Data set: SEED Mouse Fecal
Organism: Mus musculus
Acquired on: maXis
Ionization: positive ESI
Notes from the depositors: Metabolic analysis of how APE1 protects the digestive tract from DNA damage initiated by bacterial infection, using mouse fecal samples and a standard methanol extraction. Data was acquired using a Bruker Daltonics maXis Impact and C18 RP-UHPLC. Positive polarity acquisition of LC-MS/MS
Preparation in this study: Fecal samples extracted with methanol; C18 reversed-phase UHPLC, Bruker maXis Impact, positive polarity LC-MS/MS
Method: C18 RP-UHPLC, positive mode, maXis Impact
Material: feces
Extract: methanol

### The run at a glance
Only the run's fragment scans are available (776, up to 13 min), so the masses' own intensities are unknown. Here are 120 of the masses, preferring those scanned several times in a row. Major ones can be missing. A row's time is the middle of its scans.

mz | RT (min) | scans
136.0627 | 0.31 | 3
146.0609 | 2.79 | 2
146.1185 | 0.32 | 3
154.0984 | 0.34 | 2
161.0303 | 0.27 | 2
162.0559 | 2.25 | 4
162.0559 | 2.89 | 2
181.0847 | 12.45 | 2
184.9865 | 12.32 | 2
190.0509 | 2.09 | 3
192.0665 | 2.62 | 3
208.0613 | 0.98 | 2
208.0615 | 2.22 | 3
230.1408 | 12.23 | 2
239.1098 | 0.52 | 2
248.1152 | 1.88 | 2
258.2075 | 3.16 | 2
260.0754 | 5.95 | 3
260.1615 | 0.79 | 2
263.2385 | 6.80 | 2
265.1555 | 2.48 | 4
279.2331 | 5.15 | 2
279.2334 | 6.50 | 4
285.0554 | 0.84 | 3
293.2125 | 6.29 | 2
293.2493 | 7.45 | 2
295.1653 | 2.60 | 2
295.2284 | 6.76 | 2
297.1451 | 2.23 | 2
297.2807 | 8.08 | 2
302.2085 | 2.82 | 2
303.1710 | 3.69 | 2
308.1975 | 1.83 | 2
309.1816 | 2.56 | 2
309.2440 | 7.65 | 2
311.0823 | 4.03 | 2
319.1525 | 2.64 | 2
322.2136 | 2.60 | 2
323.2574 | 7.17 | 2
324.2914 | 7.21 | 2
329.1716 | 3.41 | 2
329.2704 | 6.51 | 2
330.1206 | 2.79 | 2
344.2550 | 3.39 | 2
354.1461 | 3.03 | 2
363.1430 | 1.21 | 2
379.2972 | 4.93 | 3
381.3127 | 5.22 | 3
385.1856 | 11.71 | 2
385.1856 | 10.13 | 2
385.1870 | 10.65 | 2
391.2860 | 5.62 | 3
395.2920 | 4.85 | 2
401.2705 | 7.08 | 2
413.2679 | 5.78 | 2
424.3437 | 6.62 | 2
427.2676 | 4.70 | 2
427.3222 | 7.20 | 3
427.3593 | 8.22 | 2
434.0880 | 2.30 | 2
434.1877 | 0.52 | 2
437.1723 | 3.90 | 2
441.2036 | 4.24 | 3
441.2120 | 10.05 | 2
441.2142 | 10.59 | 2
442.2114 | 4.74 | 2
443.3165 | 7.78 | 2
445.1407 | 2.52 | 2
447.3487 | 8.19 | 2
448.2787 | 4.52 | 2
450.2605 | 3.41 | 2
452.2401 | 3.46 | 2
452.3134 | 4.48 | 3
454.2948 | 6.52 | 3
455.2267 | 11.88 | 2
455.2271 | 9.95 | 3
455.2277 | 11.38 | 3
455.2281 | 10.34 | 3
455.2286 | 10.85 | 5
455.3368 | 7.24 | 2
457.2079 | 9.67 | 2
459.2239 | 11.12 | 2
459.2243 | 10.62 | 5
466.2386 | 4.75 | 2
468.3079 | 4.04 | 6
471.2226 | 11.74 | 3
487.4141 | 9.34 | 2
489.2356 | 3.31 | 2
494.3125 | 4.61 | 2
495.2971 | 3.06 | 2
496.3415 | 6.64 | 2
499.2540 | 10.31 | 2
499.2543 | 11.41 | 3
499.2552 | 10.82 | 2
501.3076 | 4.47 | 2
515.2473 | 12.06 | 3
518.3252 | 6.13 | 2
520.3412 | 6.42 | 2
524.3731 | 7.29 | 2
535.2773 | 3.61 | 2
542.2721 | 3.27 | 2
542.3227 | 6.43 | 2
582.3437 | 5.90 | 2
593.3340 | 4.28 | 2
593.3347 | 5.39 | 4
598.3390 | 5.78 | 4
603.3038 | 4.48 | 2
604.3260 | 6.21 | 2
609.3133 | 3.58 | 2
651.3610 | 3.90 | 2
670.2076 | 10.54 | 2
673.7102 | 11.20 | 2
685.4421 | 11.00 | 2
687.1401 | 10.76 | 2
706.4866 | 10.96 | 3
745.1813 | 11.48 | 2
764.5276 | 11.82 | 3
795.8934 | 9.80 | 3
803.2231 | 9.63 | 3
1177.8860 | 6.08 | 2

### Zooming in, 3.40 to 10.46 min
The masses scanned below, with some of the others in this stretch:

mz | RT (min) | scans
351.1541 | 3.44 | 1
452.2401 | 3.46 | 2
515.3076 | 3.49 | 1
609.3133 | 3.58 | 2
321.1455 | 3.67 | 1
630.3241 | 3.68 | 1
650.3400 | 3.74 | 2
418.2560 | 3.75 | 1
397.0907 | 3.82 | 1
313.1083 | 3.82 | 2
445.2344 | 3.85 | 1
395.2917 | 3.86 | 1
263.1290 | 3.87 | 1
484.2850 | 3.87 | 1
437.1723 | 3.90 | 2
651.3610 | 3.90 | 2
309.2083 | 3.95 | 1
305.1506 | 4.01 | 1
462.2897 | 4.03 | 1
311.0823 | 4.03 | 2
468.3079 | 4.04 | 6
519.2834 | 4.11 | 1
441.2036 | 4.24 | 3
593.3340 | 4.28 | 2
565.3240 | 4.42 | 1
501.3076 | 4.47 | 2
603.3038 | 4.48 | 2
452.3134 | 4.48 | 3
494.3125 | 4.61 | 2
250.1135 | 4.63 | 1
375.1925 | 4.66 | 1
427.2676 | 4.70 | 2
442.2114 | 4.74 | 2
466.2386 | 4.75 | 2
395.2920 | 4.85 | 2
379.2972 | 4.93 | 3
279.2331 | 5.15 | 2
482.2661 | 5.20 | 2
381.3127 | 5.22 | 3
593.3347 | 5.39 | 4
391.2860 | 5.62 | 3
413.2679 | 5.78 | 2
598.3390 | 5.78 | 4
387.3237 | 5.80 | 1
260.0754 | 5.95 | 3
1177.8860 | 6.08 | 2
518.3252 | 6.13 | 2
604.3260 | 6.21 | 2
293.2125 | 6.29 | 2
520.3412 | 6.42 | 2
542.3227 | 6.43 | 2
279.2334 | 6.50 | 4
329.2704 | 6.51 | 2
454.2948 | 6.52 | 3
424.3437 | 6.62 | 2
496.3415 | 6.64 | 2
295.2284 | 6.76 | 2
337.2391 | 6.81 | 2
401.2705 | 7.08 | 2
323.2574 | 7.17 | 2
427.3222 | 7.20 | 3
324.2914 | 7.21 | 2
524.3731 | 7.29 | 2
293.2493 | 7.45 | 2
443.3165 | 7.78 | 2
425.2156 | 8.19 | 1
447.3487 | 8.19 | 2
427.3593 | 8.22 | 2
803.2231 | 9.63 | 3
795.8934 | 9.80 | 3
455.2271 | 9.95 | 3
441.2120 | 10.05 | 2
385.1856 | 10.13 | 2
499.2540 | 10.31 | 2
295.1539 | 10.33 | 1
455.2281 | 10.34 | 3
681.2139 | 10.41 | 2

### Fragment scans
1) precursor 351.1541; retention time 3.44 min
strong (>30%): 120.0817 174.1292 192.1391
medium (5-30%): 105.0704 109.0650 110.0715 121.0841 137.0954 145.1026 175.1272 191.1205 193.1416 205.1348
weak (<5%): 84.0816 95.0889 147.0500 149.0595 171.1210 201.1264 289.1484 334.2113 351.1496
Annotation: Fragments with one fitting formula: 174.1292 C12H16N+, 145.1026 C11H13+, 120.0817 C8H10N+, 110.0715 C5H8N3+, 105.0704 C8H9+. Formula: undetermined. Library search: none.

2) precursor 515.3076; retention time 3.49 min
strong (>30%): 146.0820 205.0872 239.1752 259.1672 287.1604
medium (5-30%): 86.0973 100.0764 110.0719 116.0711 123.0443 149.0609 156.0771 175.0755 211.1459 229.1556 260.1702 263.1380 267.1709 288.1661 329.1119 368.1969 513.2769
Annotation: Fragments with one fitting formula: 156.0771 C6H10N3O2+, 146.0820 C6H12NO3+, 116.0711 C5H10NO2+, 110.0719 C5H8N3+, 86.0973 C5H12N+. Formula: undetermined. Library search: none.

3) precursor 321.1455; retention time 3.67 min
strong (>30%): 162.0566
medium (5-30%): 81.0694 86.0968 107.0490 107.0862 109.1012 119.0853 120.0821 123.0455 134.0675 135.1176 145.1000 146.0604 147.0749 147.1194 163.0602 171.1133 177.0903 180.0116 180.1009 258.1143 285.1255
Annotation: Likely formula C16H20N2O5 ([M+H]+, ion C16H21N2O5+). (p = 0.75). Class: Carboxylic acids and derivatives.
Fragment ions:
  285.1255 C16H17N2O3+ (2 H2O lost)
  258.1143 C15H16NO3+ (CH5NO2 lost)
  171.1133 C8H15N2O2+
  162.0566 C9H8NO2+
  146.0604 C9H8NO+
  135.1176 C10H15+
  123.0455 C7H7O2+
  120.0821 C8H10N+
  109.1012 C8H13+
  107.0862 C8H11+
  86.0968 C5H12N+

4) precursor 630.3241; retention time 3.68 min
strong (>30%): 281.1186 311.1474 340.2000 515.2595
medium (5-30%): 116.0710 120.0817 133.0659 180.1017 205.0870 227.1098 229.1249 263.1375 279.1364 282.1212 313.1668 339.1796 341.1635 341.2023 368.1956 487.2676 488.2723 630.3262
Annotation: Fragments with one fitting formula: 120.0817 C8H10N+, 116.0710 C5H10NO2+. Formula: undetermined. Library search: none.

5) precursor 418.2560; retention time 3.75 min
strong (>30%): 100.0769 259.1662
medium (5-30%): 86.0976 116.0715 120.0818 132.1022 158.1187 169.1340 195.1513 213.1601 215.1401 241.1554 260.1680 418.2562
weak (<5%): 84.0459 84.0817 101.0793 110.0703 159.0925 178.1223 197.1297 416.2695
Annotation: Best ion formula, uncertain: C19H36N3O7+. (p = 0.58).
Fragment ions:
  418.2562 C19H36N3O7+ (precursor)
  259.1662 C12H23N2O4+
  241.1554 C12H21N2O3+
  215.1401 C10H19N2O3+
  195.1513 C11H19N2O+
  169.1340 C9H17N2O+
  159.0925 C10H11N2+
  158.1187 C8H16NO2+
  132.1022 C6H14NO2+
  120.0818 C8H10N+
  116.0715 C5H10NO2+
  100.0769 C5H10NO+
  86.0976 C5H12N+
  84.0817 C5H10N+
  84.0459 C4H6NO+

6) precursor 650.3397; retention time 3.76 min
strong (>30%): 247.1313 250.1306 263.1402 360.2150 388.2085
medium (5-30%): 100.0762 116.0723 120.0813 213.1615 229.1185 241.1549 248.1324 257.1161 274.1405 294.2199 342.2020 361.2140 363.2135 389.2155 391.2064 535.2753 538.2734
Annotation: Likely formula C31H47N5O10 ([M+H]+, ion C31H48N5O10+). (p = 0.79). Class: Carboxylic acids and derivatives.
Fragment ions:
  538.2734 C28H36N5O6+
  391.2064 C12H31N4O10+
  389.2155 C14H33N2O10+
  360.2150 C16H30N3O6+
  342.2020 C11H28N5O7+
  294.2199 C16H28N3O2+
  274.1405 C11H20N3O5+
  263.1402 C14H19N2O3+
  257.1161 C11H17N2O5+
  247.1313 C10H19N2O5+
  241.1549 C10H19N5O2+•
  229.1185 C8H15N5O3+•
  213.1615 C11H21N2O2+
  120.0813 C8H10N+
  116.0723 C5H10NO2+
  100.0762 C5H10NO+

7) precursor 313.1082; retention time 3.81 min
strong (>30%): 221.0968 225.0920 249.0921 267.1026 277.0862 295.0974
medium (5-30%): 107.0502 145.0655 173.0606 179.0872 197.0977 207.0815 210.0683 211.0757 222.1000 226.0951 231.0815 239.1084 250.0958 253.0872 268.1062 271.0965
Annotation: Likely formula C18H16O5 ([M+H]+, ion C18H17O5+). (p = 0.90).
Fragment ions:
  295.0974 C18H15O4+ (H2O lost)
  267.1026 C17H15O3+ (CH2O2 lost)
  253.0872 C16H13O3+ (C2H4O2 lost)
  249.0921 C17H13O2+ (CH2O2 + H2O lost)
  239.1084 C16H15O2+ (C2H2O3 lost)
  231.0815 C17H11O+
  225.0920 C15H13O2+ (C3H4O3 lost)
  221.0968 C16H13O+ (C2H4O4 lost)
  210.0683 C14H10O2+•
  207.0815 C15H11O+
  197.0977 C14H13O+
  179.0872 C14H11+
  173.0606 C11H9O2+
  145.0655 C10H9O+
  107.0502 C7H7O+

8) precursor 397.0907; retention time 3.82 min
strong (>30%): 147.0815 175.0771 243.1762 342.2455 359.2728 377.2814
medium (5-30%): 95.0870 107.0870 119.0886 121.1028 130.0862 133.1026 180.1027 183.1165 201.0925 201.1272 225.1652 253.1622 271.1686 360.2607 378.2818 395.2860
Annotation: Fragments with one fitting formula: 133.1026 C10H13+, 121.1028 C9H13+, 107.0870 C8H11+, 95.0870 C7H11+. Formula: undetermined. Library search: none.

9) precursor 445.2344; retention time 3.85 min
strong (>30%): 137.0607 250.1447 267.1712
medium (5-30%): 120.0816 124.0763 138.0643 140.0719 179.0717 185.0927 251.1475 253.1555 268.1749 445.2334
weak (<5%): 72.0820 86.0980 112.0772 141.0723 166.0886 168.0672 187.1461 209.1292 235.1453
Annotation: [M+H]+ of C24H32N2O6; best candidate, uncertain: JBIR-94, COc1cc(CCC(=O)NCCCCNC(=O)CCc2ccc(O)c(OC)c2)ccc1O. (p = 0.64). Class: Phenols.
Structure candidates for C24H32N2O6 [M+H]+, most likely first:
  0.64 JBIR-94, COc1cc(CCC(=O)NCCCCNC(=O)CCc2ccc(O)c(OC)c2)ccc1O
  0.36 not listed
Fragment ions:
  445.2334 C24H33N2O6+ (precursor)
  267.1712 C14H23N2O3+
  253.1555 C13H21N2O3+
  250.1447 C14H20NO3+
  209.1292 C11H17N2O2+
  185.0927 C8H13N2O3+
  179.0717 C10H11O3+
  168.0672 C8H10NO3+
  140.0719 C7H10NO2+
  137.0607 C8H9O2+
  124.0763 C7H10NO+
  120.0816 C8H10N+
  72.0820 C4H10N+

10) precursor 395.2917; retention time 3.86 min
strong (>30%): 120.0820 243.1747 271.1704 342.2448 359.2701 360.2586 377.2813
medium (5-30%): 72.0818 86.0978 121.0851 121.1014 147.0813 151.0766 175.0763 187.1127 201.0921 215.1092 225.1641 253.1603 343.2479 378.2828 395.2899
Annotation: Likely formula C22H38N2O4 ([M+H]+, ion C22H39N2O4+). (p = 0.84).
Structure candidates for C22H38N2O4 [M+H]+, most likely first:
  0.10 CCCCCC(O)C=CC1C(O)CC(=O)C1CC=CCC(=O)NCCCCN (in silico)
  0.90 not listed
Fragment ions:
  395.2899 C22H39N2O4+ (precursor)
  377.2813 C22H37N2O3+ (H2O lost)
  342.2448 C22H32NO2+ (2 H2O + NH3 lost)
  215.1092 C14H15O2+
  201.0921 C13H13O2+
  187.1127 C13H15O+
  175.0763 C11H11O2+
  151.0766 C9H11O2+
  147.0813 C10H11O+
  121.1014 C9H13+
  120.0820 C8H10N+
  86.0978 C5H12N+
  72.0818 C4H10N+

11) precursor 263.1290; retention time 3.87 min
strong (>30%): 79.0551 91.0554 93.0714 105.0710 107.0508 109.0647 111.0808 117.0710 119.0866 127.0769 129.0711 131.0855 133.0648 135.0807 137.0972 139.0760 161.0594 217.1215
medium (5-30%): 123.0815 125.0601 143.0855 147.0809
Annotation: Likely formula C15H18O4 ([M+H]+, ion C15H19O4+). (p = 0.81).
Fragment ions:
  147.0809 C10H11O+
  139.0760 C8H11O2+
  137.0972 C9H13O+
  135.0807 C9H11O+
  129.0711 C10H9+
  127.0769 C7H11O2+
  125.0601 C7H9O2+
  123.0815 C8H11O+
  119.0866 C9H11+
  117.0710 C9H9+
  111.0808 C7H11O+
  107.0508 C7H7O+
  105.0710 C8H9+
  93.0714 C7H9+
  91.0554 C7H7+
  79.0551 C6H7+

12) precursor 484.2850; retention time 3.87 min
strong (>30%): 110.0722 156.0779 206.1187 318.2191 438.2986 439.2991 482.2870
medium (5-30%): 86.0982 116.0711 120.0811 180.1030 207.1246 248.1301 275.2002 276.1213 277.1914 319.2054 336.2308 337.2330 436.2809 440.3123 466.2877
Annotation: [M+H]+ of C27H37N3O5; best candidate, uncertain: CC(=O)NCCCCN(CCCNC(=O)CCc1ccc(O)cc1)C(=O)CCc1ccc(O)cc1. This scan alone may not settle the call. (p = 0.52).
Structure candidates for C27H37N3O5 [M+H]+, most likely first:
  0.52 CC(=O)NCCCCN(CCCNC(=O)CCc1ccc(O)cc1)C(=O)CCc1ccc(O)cc1
  0.48 not listed
Fragment ions:
  336.2308 C18H30N3O3+
  319.2054 C18H27N2O3+
  318.2191 C18H28N3O2+
  275.2002 C13H27N2O4+
  248.1301 C14H18NO3+
  206.1187 C12H16NO2+
  180.1030 C10H14NO2+
  156.0779 C6H10N3O2+
  120.0811 C8H10N+
  116.0711 C5H10NO2+
  110.0722 C5H8N3+

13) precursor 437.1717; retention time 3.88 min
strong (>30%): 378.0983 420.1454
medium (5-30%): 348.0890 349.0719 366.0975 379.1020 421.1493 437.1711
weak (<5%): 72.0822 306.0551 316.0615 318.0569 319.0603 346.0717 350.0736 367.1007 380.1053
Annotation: Losses from the precursor: NH3 to 420.1454, C3H9N to 378.0983. Ranked ion formulas (unconfirmed): C22H26N2NaO6+ 0.18. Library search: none.

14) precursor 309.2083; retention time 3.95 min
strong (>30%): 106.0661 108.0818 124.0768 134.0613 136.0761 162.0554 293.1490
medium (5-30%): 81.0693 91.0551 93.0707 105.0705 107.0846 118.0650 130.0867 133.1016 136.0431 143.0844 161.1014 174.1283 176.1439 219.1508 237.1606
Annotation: Ion formula C18H29O4+; adduct and structure open. This scan alone may not settle the call. Much of the strong signal is not assigned to this ion.

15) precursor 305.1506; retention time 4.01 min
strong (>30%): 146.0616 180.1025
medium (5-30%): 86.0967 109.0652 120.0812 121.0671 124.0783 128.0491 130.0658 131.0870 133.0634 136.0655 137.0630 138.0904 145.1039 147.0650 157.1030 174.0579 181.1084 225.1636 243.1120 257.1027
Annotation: Best ion formula, uncertain: C16H21N2O4+. (p = 0.56). Class: Carboxylic acids and derivatives.
Fragment ions:
  180.1025 C10H14NO2+
  157.1030 C12H13+
  146.0616 C9H8NO+
  131.0870 C10H11+
  130.0658 C9H8N+
  120.0812 C8H10N+
  109.0652 C7H9O+
  86.0967 C5H12N+

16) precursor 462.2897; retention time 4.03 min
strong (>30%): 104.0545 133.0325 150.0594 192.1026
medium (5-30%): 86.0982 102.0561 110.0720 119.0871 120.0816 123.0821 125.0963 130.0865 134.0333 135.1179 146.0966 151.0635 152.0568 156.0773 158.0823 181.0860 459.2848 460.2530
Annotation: Fragments with one fitting formula: 156.0773 C6H10N3O2+, 135.1179 C10H15+, 123.0821 C8H11O+, 120.0816 C8H10N+, 119.0871 C9H11+, 110.0720 C5H8N3+, 102.0561 C4H8NO2+. Formula: undetermined. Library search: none.

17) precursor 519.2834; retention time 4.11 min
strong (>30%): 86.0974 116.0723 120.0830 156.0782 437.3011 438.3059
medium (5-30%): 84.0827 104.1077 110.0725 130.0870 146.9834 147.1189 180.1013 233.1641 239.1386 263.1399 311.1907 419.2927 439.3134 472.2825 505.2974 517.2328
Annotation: Fragments with one fitting formula: 147.1189 C11H15+, 116.0723 C5H10NO2+, 104.1077 C5H14NO+, 86.0974 C5H12N+. Formula: undetermined. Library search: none.

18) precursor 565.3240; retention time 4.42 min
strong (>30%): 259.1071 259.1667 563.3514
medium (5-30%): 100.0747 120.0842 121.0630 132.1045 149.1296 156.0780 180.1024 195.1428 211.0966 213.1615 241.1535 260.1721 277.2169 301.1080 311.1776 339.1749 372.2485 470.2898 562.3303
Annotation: Fragments with one fitting formula: 149.1296 C6H17N2O2+. Formula: undetermined. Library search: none.

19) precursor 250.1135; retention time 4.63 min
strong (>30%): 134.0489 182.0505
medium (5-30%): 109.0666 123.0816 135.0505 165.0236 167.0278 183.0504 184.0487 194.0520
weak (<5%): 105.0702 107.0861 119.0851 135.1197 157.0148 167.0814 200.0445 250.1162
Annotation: Best ion formula, uncertain: C11H16N5S+. This scan alone may not settle the call. (p = 0.70).
Structure candidates for C11H15N5S [M+H]+, most likely first:
  0.26 N-(3-methylbut-2-enyl)-2-methylsulfanyl-7H-purin-6-amine, CSc1nc(NCC=C(C)C)c2[nH]cnc2n1
  0.74 not listed
Fragment ions:
  250.1162 C11H16N5S+ (precursor)
  194.0520 C7H8N5S+ (C4H8 lost)
  182.0505 C6H8N5S+ (C5H8 lost)
  165.0236 C6H5N4S+ (C5H11N lost)
  107.0861 C8H11+
  105.0702 C8H9+

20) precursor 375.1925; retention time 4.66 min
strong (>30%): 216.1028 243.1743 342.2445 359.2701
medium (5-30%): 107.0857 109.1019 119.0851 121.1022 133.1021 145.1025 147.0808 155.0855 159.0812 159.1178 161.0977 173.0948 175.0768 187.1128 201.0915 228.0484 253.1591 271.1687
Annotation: Fragments with one fitting formula: 159.1178 C12H15+, 145.1025 C11H13+, 133.1021 C10H13+, 121.1022 C9H13+, 109.1019 C8H13+, 107.0857 C8H11+. Formula: undetermined. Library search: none.

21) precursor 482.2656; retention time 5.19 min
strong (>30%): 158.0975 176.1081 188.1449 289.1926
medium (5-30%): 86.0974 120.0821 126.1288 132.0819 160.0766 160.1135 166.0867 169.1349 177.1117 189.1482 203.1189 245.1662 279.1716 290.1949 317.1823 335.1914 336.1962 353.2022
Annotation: Fragments with one fitting formula: 160.1135 C11H14N+, 158.0975 C11H12N+, 132.0819 C9H10N+, 126.1288 C8H16N+, 120.0821 C8H10N+, 86.0974 C5H12N+. Formula: undetermined. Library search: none.

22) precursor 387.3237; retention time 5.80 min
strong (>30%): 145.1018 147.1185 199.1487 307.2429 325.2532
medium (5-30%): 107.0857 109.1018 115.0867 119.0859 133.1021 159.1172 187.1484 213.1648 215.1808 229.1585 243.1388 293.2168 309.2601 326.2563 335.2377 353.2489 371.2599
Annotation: Fragments with one fitting formula: 159.1172 C12H15+, 147.1185 C11H15+, 145.1018 C11H13+, 133.1021 C10H13+, 119.0859 C9H11+, 115.0867 C5H11N2O+, 109.1018 C8H13+, 107.0857 C8H11+. Formula: undetermined. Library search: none.

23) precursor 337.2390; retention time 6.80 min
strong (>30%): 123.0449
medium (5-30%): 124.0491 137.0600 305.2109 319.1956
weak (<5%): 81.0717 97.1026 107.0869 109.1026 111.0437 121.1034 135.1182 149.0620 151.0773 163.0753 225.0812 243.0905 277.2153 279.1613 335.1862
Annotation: Best ion formula, uncertain: C20H33O4+. (p = 0.52).
Structure candidates for C20H32O4 [M+H]+, most likely first:
  0.14 COC(=O)CCCCCCCCCCCCc1cc(O)cc(O)c1 (in silico)
  0.86 not listed
Fragment ions:
  137.0600 C8H9O2+
  123.0449 C7H7O2+

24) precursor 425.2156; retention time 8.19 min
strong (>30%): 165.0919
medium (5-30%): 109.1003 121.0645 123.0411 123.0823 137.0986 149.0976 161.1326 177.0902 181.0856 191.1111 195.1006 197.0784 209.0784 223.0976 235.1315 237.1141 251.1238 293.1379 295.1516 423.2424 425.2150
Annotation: Best ion formula, uncertain: C20H34NaO8+. The call may need more than this one scan. (p = 0.51).
Fragment ions:
  425.2150 C20H34NaO8+ (precursor)
  293.1379 C14H22NaO5+
  237.1141 C13H17O4+
  235.1315 C12H20NaO3+
  223.0976 C12H15O4+
  195.1006 C9H16NaO3+
  181.0856 C8H14NaO3+
  177.0902 C9H14NaO2+
  165.0919 C10H13O2+
  149.0976 C10H13O+
  123.0823 C8H11O+

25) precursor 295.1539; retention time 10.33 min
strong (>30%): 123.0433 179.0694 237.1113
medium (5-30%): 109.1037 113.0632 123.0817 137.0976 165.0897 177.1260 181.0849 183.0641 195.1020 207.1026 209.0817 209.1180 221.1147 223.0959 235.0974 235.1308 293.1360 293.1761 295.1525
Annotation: Best ion formula, uncertain: C14H24NaO5+. This scan alone may not settle the call. (p = 0.64).
Fragment ions:
  295.1525 C14H24NaO5+ (precursor)
  237.1113 C11H18NaO4+ (C3H6O lost)
  235.0974 C11H16NaO4+ (C3H8O lost)
  223.0959 C10H16NaO4+ (C4H8O lost)
  209.1180 C12H17O3+
  207.1026 C12H15O3+
  183.0641 C7H12NaO4+
  181.0849 C8H14NaO3+
  179.0694 C8H12NaO3+
  177.1260 C10H18NaO+
  165.0897 C8H14NaO2+
  137.0976 C9H13O+
  123.0817 C8H11O+
  123.0433 C5H8NaO2+

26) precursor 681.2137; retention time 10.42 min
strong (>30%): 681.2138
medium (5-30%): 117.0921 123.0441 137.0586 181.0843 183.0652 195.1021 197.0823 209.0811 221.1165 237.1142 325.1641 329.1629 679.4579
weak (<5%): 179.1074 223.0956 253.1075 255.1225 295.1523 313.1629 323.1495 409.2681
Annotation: Fragments with one fitting formula: 117.0921 C6H13O2+. Formula: undetermined. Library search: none.

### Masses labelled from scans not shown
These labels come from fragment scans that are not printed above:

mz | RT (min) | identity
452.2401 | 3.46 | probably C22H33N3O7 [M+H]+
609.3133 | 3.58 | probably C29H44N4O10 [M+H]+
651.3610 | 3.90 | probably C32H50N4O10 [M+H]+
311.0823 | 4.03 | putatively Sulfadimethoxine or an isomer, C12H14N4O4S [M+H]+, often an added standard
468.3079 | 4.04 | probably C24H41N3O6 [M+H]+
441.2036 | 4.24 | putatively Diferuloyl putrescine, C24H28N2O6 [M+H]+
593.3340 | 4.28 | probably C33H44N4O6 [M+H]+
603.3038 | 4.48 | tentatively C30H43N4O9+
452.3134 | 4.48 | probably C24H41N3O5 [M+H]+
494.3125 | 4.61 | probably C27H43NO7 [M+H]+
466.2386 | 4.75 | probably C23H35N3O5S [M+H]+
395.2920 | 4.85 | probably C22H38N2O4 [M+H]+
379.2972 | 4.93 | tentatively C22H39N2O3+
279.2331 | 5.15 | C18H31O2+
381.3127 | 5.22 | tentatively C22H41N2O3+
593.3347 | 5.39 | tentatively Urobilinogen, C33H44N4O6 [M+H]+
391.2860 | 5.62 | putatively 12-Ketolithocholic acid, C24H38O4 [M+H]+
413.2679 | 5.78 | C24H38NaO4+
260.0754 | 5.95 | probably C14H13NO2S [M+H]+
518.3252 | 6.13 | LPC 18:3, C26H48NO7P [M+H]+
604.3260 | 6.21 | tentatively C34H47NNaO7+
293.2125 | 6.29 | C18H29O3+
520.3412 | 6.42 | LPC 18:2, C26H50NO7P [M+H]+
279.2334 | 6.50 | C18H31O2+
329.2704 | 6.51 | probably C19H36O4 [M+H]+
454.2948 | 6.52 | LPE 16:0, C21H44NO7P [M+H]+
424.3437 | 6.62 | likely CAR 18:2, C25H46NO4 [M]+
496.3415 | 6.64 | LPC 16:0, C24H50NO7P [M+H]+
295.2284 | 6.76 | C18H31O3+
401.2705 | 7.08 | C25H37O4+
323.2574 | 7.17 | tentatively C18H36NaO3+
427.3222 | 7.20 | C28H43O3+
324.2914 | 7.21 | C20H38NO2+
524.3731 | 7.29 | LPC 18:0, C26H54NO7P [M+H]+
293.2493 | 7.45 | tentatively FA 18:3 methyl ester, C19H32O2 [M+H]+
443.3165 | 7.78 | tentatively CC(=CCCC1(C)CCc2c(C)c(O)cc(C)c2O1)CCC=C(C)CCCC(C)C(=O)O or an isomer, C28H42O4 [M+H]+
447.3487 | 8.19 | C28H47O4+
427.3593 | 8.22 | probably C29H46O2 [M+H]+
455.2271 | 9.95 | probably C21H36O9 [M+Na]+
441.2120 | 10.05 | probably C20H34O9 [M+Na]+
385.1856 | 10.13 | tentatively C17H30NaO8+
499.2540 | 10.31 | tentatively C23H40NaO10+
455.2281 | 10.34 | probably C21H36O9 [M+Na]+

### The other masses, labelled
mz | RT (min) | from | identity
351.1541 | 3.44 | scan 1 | unassigned
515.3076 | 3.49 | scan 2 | unassigned
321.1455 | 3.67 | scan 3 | probably C16H20N2O5 [M+H]+
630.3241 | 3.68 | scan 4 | unassigned
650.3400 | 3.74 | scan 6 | probably C31H47N5O10 [M+H]+
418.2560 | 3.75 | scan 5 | tentatively C19H36N3O7+
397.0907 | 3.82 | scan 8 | unassigned
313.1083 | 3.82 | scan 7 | probably C18H16O5 [M+H]+
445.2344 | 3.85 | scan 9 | tentatively JBIR-94, C24H32N2O6 [M+H]+
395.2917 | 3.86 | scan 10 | probably C22H38N2O4 [M+H]+
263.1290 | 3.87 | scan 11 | probably C15H18O4 [M+H]+
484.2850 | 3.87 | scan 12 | tentatively CC(=O)NCCCCN(CCCNC(=O)CCc1ccc(O)cc1)C(=O)CCc1ccc(O)cc1, C27H37N3O5 [M+H]+
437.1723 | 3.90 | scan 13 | unassigned
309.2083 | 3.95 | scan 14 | probably C18H29O4+ (the spectrum may be mixed)
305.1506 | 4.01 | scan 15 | tentatively C16H21N2O4+
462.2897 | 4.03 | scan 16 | unassigned
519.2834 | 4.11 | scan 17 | unassigned
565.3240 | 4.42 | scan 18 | unassigned
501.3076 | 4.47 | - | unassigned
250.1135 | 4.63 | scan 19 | tentatively C11H16N5S+
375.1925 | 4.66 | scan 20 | unassigned
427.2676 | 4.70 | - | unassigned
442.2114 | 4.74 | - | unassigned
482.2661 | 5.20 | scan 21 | unassigned
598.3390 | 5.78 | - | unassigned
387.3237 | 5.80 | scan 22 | unassigned
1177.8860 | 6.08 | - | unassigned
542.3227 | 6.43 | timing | probably [M+Na]+ of the molecule that gives 520.3412 (LPC 18:2)
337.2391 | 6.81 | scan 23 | tentatively C20H33O4+
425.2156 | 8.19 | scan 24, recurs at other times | tentatively C20H34NaO8+ (perhaps background, or a peak's tail)
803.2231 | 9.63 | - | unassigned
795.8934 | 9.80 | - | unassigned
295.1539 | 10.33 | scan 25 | tentatively C14H24NaO5+
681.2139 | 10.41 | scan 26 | unassigned

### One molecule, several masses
- At 6.42 min, 2 masses probably come from one molecule, LPC 18:2 (C26H50NO7P): 520.3412 [M+H]+ and 542.3227 [M+Na]+.